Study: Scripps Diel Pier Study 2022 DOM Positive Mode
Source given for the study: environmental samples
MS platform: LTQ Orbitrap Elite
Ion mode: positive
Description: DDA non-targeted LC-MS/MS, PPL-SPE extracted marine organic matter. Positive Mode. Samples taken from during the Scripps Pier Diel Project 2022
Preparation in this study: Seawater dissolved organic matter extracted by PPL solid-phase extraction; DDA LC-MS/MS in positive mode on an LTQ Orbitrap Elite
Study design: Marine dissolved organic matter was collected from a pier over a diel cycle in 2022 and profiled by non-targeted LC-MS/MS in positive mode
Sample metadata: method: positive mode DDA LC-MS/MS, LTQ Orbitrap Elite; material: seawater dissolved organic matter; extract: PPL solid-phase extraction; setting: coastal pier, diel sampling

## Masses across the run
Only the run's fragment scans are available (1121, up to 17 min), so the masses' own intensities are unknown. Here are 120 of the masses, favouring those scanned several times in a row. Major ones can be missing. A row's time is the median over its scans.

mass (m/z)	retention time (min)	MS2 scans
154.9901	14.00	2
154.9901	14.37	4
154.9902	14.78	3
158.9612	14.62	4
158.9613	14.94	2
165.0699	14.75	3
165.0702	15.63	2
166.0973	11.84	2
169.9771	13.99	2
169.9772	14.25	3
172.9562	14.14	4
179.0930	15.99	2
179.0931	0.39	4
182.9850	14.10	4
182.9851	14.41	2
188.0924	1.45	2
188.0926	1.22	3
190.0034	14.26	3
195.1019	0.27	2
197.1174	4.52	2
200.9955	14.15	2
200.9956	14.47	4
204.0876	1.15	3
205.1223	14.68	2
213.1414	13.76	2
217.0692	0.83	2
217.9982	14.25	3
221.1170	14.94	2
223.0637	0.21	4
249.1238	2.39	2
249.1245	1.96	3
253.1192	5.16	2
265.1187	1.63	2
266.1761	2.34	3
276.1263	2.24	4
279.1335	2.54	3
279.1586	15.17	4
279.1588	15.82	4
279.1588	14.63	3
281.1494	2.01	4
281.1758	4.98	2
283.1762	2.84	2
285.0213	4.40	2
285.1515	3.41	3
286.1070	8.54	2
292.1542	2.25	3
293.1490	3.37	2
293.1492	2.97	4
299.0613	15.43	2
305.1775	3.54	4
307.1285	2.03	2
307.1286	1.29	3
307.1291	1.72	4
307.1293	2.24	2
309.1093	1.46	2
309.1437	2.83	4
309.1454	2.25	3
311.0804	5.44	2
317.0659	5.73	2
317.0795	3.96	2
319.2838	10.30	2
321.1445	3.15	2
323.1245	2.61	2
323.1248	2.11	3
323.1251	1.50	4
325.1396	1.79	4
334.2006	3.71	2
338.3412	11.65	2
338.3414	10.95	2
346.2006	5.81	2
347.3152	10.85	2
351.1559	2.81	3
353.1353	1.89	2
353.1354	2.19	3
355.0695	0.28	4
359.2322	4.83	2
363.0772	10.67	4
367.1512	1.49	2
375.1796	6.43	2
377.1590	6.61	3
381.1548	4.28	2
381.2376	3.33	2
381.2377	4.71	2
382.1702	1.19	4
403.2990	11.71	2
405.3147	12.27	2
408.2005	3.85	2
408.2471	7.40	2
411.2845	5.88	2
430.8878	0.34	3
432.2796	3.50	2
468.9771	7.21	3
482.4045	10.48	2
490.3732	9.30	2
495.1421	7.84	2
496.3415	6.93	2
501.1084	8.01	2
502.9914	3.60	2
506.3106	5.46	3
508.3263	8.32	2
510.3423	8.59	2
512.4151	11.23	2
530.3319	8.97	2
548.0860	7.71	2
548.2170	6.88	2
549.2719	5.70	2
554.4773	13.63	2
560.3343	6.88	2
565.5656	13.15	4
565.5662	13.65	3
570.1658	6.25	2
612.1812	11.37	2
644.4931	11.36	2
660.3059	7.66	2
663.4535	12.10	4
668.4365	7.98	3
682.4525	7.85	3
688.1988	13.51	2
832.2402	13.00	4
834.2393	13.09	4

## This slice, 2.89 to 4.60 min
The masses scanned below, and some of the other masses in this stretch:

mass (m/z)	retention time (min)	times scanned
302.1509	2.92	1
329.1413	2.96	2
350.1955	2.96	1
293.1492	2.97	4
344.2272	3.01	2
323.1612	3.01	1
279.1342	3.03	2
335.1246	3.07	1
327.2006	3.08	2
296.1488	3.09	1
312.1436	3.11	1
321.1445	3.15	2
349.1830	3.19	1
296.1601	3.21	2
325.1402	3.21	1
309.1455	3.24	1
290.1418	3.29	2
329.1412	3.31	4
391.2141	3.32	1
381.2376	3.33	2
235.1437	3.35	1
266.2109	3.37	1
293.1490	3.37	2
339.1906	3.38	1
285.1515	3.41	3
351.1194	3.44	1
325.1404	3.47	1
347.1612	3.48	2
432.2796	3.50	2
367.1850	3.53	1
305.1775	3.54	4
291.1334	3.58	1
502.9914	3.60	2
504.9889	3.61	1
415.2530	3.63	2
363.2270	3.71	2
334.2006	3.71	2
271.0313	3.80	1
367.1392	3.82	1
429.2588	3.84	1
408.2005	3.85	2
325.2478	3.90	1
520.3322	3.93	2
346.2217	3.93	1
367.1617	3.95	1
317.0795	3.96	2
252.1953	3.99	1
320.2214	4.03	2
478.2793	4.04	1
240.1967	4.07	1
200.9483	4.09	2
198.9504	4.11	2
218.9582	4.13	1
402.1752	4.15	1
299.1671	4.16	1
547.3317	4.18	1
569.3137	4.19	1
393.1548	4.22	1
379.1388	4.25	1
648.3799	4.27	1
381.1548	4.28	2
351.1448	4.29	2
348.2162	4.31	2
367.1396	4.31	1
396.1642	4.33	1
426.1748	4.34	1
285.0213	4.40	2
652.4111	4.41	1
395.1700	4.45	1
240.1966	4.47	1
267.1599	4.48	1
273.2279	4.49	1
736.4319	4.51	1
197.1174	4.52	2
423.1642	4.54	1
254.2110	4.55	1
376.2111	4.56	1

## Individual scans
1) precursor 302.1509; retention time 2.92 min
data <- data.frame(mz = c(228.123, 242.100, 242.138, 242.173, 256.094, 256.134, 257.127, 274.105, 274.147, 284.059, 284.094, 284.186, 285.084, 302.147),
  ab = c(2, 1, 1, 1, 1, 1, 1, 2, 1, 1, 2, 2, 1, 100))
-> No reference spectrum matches. No formula scored well.

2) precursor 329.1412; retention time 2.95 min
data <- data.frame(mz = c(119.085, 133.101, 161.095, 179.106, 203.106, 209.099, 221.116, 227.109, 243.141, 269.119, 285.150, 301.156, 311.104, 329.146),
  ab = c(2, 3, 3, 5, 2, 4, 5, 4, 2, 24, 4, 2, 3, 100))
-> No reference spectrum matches. Formula candidates: C16H25O5S+, score 0.86. If right, neutral C16H24O5S, [M+H]+. If C16H25O5S+: fragments: 285.150 C15H25O3S+, 269.119 C14H21O3S+, 227.109 C12H19O2S+, 221.116 C13H17O3+, 209.099 C12H17OS+, 203.106 C13H15O2+, 179.106 C11H15O2+, 161.095 C11H13O+, 133.101 C10H13+, 119.085 C9H11+. Losses from the precursor: CO2 to 285.150, C2H4O2 to 269.119.

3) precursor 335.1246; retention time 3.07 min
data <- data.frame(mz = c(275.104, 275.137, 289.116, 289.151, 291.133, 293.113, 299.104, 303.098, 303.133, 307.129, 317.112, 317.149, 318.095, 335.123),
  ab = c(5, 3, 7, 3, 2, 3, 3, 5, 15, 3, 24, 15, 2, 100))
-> Best ion formula, uncertain: C19H20NaO4+. May be an in-source fragment.

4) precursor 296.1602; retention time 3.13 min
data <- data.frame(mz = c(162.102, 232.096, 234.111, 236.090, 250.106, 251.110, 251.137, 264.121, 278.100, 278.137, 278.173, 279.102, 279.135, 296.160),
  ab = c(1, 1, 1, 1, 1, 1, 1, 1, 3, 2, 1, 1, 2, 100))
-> Best ion formula, uncertain: C14H22N3O4+. A better scan would help confirm this.

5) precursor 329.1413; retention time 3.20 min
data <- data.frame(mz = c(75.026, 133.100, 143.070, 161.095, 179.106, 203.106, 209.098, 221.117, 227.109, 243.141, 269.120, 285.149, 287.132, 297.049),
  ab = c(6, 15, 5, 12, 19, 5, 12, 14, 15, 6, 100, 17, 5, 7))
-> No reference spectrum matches. Formula candidates: C16H25O5S+, score 0.29. Losses from the precursor: CO2 to 285.149, C2H4O2 to 269.120. Fragments with one fitting formula: 143.070 C7H11O3+, 133.100 C10H13+.

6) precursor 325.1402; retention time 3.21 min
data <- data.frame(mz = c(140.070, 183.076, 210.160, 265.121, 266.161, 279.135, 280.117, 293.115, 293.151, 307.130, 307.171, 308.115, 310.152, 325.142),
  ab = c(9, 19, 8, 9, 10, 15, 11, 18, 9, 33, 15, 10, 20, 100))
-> The ion is C15H21N2O6+. A better scan would help confirm this.

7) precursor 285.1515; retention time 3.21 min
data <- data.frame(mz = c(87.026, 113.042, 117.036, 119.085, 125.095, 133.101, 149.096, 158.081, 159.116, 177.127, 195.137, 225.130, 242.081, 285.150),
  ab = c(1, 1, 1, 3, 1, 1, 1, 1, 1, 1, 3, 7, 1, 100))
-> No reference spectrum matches. Formula candidates: C15H25O3S+, score 0.90. If C15H25O3S+: assigned ions: 225.130 C13H21OS+, 195.137 C12H19O2+, 177.127 C12H17O+, 159.116 C12H15+, 149.096 C10H13O+, 133.101 C10H13+, 125.095 C8H13O+, 119.085 C9H11+, 117.036 C5H9OS+, 113.042 C6H9S+, 87.026 C4H7S+. Losses from the precursor: C2H4O2 to 225.130.

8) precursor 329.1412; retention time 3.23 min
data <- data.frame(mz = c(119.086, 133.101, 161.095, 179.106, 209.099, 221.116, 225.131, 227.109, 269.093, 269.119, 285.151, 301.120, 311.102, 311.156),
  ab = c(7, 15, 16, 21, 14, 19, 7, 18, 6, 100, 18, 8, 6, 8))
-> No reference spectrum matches. Formula candidates: C16H25O5S+, score 0.81. If right, neutral C16H24O5S, [M+H]+. If C16H25O5S+: assigned product ions: 285.151 C15H25O3S+, 269.119 C14H21O3S+, 227.109 C12H19O2S+, 221.116 C13H17O3+, 209.099 C12H17OS+, 179.106 C11H15O2+, 161.095 C11H13O+, 133.101 C10H13+, 119.086 C9H11+. Losses from the precursor: CO2 to 285.151, C2H4O2 to 269.119.

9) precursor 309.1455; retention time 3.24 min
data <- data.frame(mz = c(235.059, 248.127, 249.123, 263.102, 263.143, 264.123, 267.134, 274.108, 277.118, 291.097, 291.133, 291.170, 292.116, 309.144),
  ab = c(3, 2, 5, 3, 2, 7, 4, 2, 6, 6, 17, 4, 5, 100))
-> Best ion formula, uncertain: C16H17N6O+.

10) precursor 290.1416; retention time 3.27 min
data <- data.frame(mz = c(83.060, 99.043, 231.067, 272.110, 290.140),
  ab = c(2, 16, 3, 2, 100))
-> The ion is C13H24NO4S+. A better scan would help confirm this. Confidence 0.93.
Fragment ions:
290.140 = precursor
231.067 = C10H15O4S+ (loss of C3H9N)
99.043 = C5H7O2+ (loss of C8H17NO2S)

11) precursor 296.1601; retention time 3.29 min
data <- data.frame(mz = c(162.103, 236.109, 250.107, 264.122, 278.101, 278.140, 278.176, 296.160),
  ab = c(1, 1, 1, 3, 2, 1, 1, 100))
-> Best ion formula, uncertain: C14H22N3O4+. A better scan would help confirm this.

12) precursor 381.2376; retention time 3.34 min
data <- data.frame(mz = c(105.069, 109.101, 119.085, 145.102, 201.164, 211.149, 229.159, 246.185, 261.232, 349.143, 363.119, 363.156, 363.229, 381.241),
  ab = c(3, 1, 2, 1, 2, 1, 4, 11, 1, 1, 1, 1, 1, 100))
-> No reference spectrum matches. Formula candidates: C20H33N2O5+, score 0.83. If right, neutral C20H32N2O5, [M+H]+. If C20H33N2O5+: peaks explained: 261.232 C17H29N2+, 246.185 C16H24NO+, 229.159 C16H21O+, 201.164 C15H21+, 119.085 C9H11+, 109.101 C8H13+, 105.069 C8H9+.

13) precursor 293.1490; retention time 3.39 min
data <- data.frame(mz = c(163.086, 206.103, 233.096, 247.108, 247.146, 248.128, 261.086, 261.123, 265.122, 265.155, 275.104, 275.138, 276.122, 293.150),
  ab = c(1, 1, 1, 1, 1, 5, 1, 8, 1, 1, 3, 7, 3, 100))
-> Ion C15H21N2O4+, likely [M+H]+ of C15H20N2O4; structure open. Confidence 0.74.
Possible structures for C15H20N2O4 [M+H]+ (probability):
Bripiodionen, CC(C)C1OC(=C2C(=O)C(CC(N)=O)N=C2O)C=CC1C 0.12
Epiderstatin, CC1CC(C)C(O)=NC1=CC(=O)CC1CC(=O)N=C(O)C1 0.09
not listed 0.79
Fragment ions:
293.150 = precursor
276.122 = C15H18NO4+ (loss of NH3)
275.138 = C15H19N2O3+ (loss of H2O)
261.123 = C14H17N2O3+ (loss of CH4O)
248.128 = C14H18NO3+ (loss of CH3NO)
163.086 = C9H11N2O+ (loss of C6H10O3)

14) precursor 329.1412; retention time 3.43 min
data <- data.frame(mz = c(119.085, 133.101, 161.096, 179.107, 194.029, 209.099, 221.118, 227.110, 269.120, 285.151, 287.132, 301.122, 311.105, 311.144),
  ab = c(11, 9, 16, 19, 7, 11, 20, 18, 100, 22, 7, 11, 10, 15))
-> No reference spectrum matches. No formula scored well. Losses from the precursor: CO2 to 285.151, C2H4O2 to 269.120. Fragments with one fitting formula: 133.101 C10H13+, 119.085 C9H11+.

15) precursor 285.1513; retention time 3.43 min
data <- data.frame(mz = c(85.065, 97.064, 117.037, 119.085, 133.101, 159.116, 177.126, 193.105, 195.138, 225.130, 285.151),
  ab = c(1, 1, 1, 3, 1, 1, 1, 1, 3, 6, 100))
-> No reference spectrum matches. No formula scored well. Losses from the precursor: C2H4O2 to 225.130. Fragments with one fitting formula: 133.101 C10H13+, 119.085 C9H11+, 97.064 C6H9O+, 85.065 C5H9O+.

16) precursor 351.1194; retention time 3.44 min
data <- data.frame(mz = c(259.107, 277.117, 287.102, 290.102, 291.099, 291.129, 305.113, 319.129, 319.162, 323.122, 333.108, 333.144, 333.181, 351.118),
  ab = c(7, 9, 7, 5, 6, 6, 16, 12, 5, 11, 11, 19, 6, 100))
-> Reads as metal adduct ion. Confidence 0.53.

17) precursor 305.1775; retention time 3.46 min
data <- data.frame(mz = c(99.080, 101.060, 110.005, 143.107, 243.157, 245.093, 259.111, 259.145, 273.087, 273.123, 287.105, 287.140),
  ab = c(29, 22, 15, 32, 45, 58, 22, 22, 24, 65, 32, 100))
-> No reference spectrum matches. No formula scored well. Fragments with one fitting formula: 101.060 C5H9O2+, 99.080 C6H11O+.

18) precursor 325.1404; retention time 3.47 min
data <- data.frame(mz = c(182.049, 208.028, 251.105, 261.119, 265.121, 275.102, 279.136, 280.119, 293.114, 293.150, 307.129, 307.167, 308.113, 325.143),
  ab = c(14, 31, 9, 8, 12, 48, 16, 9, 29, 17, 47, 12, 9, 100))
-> Best ion formula, uncertain: C15H21N2O6+. A better scan would help confirm this.

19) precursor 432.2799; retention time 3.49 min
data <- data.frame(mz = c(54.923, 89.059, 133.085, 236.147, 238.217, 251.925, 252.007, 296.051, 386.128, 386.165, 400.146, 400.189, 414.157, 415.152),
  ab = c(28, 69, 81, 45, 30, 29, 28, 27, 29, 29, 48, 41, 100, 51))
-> The ion is C18H42NO10+. A better scan would help confirm this.

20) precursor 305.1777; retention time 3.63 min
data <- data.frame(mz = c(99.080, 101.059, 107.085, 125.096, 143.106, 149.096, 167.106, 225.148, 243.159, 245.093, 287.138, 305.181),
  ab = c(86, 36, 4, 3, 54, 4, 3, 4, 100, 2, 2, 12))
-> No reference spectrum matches. Formula candidates: C15H29O4S+, score 0.88. If right, neutral C15H28O4S, [M+H]+. If C15H29O4S+: peaks explained: 243.159 C13H23O4+, 149.096 C10H13O+, 143.106 C8H15O2+, 107.085 C8H11+, 101.059 C5H9O2+, 99.080 C6H11O+.

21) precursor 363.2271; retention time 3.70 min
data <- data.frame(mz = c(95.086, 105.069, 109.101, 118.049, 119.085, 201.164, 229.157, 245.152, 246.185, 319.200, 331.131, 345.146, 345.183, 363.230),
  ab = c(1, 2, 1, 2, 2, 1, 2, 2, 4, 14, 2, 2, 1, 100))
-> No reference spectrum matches. Formula candidates: C20H31N2O4+, score 0.85. If right, neutral C20H30N2O4, [M+H]+. If C20H31N2O4+: peaks explained: 319.200 C18H27N2O3+, 246.185 C16H24NO+, 245.152 C16H21O2+, 229.157 C16H21O+, 201.164 C15H21+, 119.085 C9H11+, 118.049 C4H8NO3+, 109.101 C8H13+, 105.069 C8H9+, 95.086 C7H11+.

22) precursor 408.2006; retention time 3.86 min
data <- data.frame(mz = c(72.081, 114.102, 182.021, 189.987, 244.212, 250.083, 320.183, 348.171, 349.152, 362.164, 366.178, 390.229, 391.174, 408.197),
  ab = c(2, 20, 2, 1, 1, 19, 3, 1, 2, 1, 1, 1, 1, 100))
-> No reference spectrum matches. Formula candidates: C16H31ClN5O5+, score 0.11. Fragments with one fitting formula: 114.102 C5H12N3+, 72.081 C4H10N+.

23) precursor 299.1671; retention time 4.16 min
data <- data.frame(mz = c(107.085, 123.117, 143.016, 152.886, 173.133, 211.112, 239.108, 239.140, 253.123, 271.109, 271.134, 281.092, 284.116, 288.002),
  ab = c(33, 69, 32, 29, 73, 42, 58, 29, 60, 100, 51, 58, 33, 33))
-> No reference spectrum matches. No formula scored well. Losses from the precursor: C2H4 to 271.134. Fragments with one fitting formula: 123.117 C9H15+, 107.085 C8H11+.

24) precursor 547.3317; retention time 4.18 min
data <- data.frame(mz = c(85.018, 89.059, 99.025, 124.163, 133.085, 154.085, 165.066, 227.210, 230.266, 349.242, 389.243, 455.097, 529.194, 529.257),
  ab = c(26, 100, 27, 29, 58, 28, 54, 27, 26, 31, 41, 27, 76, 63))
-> [M+H]+ of C24H50O13, probably dodecaethylene glycol, OCCOCCOCCOCCOCCOCCOCCOCCOCCOCCOCCOCCO.

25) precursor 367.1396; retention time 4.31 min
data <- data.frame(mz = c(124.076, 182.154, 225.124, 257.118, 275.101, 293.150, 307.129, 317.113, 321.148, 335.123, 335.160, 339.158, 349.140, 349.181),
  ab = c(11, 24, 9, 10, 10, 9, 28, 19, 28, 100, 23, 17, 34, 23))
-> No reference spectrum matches. No formula scored well. Fragments with one fitting formula: 124.076 C7H10NO+.

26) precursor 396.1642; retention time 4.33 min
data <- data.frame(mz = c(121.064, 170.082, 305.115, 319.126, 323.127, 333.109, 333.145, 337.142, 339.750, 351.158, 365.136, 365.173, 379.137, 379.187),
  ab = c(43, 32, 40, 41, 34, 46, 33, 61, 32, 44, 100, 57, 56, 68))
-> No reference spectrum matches. No formula scored well. Losses from the precursor: NH3 to 379.137. Fragments with one fitting formula: 121.064 C8H9O+.

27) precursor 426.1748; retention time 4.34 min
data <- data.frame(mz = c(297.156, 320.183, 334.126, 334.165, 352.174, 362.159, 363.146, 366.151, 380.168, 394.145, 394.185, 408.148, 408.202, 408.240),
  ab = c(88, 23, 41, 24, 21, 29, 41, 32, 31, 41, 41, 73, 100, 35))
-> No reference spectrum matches. No formula scored well. Losses from the precursor: CH2O2 to 380.168, C2H4O2 to 366.151, CH2O2 + H2O to 362.159, C2H2O3 to 352.174.

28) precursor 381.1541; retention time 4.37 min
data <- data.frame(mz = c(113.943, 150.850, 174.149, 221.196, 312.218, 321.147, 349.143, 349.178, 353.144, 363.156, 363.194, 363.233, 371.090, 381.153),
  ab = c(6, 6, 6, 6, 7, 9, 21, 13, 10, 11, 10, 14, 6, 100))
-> Best ion formula, uncertain: C19H25O8+. Another ion of the same compound would help confirm this.

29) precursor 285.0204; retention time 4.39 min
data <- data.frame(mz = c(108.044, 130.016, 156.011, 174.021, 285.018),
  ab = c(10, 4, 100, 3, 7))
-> [M+H]+ of C10H9ClN4O2S, probably Sulfachloropyridazine, Nc1ccc(S(=O)(=O)Nc2ccc(Cl)nn2)cc1. Confidence 0.89. Likely class: Benzene and substituted derivatives.
Possible structures for C10H9ClN4O2S [M+H]+ (probability):
Sulfachloropyridazine, Nc1ccc(S(=O)(=O)Nc2ccc(Cl)nn2)cc1 0.89
Sulfaclozine, Nc1ccc(S(=O)(=O)Nc2cncc(Cl)n2)cc1 0.04
not listed 0.07
Fragment ions:
285.018 = precursor
156.011 = C6H6NO2S+ (loss of C4H4ClN3)
108.044 = C6H6NO+ (loss of C4H4ClN3OS)

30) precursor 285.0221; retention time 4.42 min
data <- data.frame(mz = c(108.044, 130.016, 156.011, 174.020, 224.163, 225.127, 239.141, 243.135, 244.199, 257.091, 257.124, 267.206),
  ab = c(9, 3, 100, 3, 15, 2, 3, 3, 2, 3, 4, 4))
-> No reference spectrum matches. Formula candidates: C15H7ClFN2O+, score 0.18.

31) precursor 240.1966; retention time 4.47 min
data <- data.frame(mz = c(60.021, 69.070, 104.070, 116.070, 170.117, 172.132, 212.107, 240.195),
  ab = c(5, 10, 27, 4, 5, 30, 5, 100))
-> Ion C14H26NO2+, likely [M+H]+ of C14H25NO2; structure open. Confidence 0.83.
Possible structures for C14H25NO2 [M+H]+ (probability):
CC(C)=CCN(CC=C(C)C)CCCC(=O)O (in silico) 0.11
not listed 0.89
Fragment ions:
240.195 = precursor
172.132 = C9H18NO2+ (loss of C5H8)
170.117 = C9H16NO2+ (loss of C5H10)
116.070 = C5H10NO2+ (loss of C9H16)
104.070 = C4H10NO2+ (loss of C10H16)
69.070 = C5H9+ (loss of C9H17NO2)

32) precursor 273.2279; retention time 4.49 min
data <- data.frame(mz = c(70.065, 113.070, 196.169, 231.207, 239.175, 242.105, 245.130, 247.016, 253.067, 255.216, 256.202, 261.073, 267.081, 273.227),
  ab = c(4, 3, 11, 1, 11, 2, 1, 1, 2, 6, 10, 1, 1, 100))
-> The ion is C13H29N4O2+. Confidence 0.97.
Possible structures for C13H28N4O2 [M+H]+ (probability):
CCCCCCCNC(CCCNC(=N)N)C(=O)O 0.33
CCCCCC(C)NC(CCCNC(=N)N)C(=O)O 0.11
not listed 0.56
Fragment ions:
273.227 = precursor
256.202 = C13H26N3O2+ (loss of NH3)
255.216 = C13H27N4O+ (loss of H2O)
196.169 = C12H22NO+ (loss of CH7N3O)
113.070 = C5H9N2O+ (loss of C8H20N2O)
70.065 = C4H8N+

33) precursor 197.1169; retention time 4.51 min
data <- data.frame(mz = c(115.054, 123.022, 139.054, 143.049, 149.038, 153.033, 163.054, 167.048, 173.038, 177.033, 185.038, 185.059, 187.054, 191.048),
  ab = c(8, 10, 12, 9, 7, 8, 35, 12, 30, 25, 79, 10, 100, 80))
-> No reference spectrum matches. No formula scored well.

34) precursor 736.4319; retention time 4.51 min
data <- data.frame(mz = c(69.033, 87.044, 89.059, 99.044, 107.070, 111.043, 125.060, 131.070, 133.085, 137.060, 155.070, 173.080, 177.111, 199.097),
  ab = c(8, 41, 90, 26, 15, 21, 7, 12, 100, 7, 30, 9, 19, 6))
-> Ion C32H66NO17+, likely [M+NH4]+ of C32H62O17; structure open. Confidence 0.87.
Possible structures for C32H62O17 [M+NH4]+ (probability):
OCCOCCOCCOCCOCCOCCOCCOC1COC2C(OCCOCCOCCOCCOCCOCCO)COC12 (in silico) 0.12
not listed 0.88
Fragment ions:
177.111 = C8H17O4+
173.080 = C8H13O4+
155.070 = C8H11O3+
137.060 = C8H9O2+
133.085 = C6H13O3+
131.070 = C6H11O3+
125.060 = C7H9O2+
111.043 = C6H7O2+
107.070 = C4H11O3+
99.044 = C5H7O2+
89.059 = C4H9O2+
87.044 = C4H7O2+
69.033 = C4H5O+

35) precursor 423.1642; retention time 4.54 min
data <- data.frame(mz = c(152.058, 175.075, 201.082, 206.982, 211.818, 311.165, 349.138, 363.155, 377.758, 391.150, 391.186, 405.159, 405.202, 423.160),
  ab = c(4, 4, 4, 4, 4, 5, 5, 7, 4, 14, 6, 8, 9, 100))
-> Best ion formula, uncertain: C21H27O9+. This spectrum alone may not be enough to confirm it.

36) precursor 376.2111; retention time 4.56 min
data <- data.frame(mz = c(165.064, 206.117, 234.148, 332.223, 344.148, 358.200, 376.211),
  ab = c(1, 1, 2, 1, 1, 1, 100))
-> Ion C21H30NO5+, likely [M+H]+ of C21H29NO5; structure open. Confidence 0.75.
Possible structures for C21H29NO5 [M+H]+ (probability):
CCC1C2C(CCCN3C(C4CCC(=O)O4)CCC23)OC12C=C(C)C(=O)O2 0.46
not listed 0.54
Fragment ions:
376.211 = precursor
358.200 = C21H28NO4+ (loss of H2O)
234.148 = C14H20NO2+ (loss of C7H10O3)
206.117 = C12H16NO2+ (loss of C9H14O3)

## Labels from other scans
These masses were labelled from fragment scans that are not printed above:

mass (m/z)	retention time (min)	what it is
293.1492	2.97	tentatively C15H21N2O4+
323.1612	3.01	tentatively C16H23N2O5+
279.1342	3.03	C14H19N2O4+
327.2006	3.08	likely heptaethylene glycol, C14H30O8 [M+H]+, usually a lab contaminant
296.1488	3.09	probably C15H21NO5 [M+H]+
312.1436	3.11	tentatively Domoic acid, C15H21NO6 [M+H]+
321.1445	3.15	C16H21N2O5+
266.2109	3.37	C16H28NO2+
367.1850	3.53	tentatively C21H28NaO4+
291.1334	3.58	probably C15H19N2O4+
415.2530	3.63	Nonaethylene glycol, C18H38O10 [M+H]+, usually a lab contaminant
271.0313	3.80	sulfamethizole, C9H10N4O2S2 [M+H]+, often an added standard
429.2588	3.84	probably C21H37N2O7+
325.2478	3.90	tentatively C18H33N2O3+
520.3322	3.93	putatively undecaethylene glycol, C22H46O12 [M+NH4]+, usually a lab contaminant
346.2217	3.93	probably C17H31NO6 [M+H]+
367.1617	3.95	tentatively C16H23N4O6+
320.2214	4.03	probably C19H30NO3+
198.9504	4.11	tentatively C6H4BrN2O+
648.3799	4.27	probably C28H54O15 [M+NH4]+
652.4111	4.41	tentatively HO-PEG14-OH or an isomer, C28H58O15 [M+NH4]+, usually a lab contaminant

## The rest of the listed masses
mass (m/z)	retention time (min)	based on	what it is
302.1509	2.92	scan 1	unlabelled
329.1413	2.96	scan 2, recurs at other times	unlabelled (perhaps background, or a peak's tail)
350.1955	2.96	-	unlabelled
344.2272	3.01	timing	probably [M+NH4]+ of the molecule that gives 327.2006 (likely heptaethylene glycol), usually a lab contaminant
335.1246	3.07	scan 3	tentatively C19H20NaO4+
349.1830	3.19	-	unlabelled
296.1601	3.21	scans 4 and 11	tentatively C14H22N3O4+
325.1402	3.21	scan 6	probably C15H21N2O6+
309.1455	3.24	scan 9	tentatively C16H17N6O+
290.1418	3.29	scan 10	probably C13H24NO4S+
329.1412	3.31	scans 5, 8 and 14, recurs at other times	unlabelled (perhaps background, or a peak's tail)
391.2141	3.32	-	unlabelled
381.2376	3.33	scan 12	unlabelled
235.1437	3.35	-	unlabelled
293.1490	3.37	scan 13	probably C15H20N2O4 [M+H]+
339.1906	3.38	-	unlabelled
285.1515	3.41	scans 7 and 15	unlabelled
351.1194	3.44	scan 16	probably a metal adduct ion
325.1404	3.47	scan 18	tentatively C15H21N2O6+
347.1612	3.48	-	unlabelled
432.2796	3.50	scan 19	probably C18H42NO10+
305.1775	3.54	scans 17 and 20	unlabelled
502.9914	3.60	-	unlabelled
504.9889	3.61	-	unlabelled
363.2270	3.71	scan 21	unlabelled
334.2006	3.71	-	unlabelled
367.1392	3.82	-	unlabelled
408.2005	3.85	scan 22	unlabelled
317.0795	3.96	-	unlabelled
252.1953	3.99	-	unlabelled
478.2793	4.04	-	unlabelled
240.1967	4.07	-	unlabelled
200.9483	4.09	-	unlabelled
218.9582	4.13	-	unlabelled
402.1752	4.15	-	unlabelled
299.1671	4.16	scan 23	unlabelled
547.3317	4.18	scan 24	likely dodecaethylene glycol, C24H50O13 [M+H]+, usually a lab contaminant
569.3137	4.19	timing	probably [M+Na]+ of the molecule that gives 547.3317 (likely dodecaethylene glycol), usually a lab contaminant
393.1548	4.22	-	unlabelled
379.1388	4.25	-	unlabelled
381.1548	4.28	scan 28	tentatively C19H25O8+
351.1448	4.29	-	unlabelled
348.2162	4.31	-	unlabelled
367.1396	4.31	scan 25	unlabelled
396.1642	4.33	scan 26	unlabelled
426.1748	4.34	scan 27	unlabelled
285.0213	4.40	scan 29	likely Sulfachloropyridazine, C10H9ClN4O2S [M+H]+, often an added standard
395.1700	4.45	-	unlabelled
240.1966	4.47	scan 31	probably C14H25NO2 [M+H]+
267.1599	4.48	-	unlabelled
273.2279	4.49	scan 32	C13H29N4O2+
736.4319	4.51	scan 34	probably C32H62O17 [M+NH4]+
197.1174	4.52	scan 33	unlabelled
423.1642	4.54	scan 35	tentatively C21H27O9+
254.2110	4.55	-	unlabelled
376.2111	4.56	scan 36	probably C21H29NO5 [M+H]+

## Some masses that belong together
- At 3.08 min, 2 masses probably come from one molecule, likely heptaethylene glycol (C14H30O8), usually a lab contaminant: 327.2006 [M+H]+ and 344.2272 [M+NH4]+.
- At 4.18 min, 2 masses probably come from one molecule, likely dodecaethylene glycol (C24H50O13), usually a lab contaminant: 547.3317 [M+H]+ and 569.3137 [M+Na]+.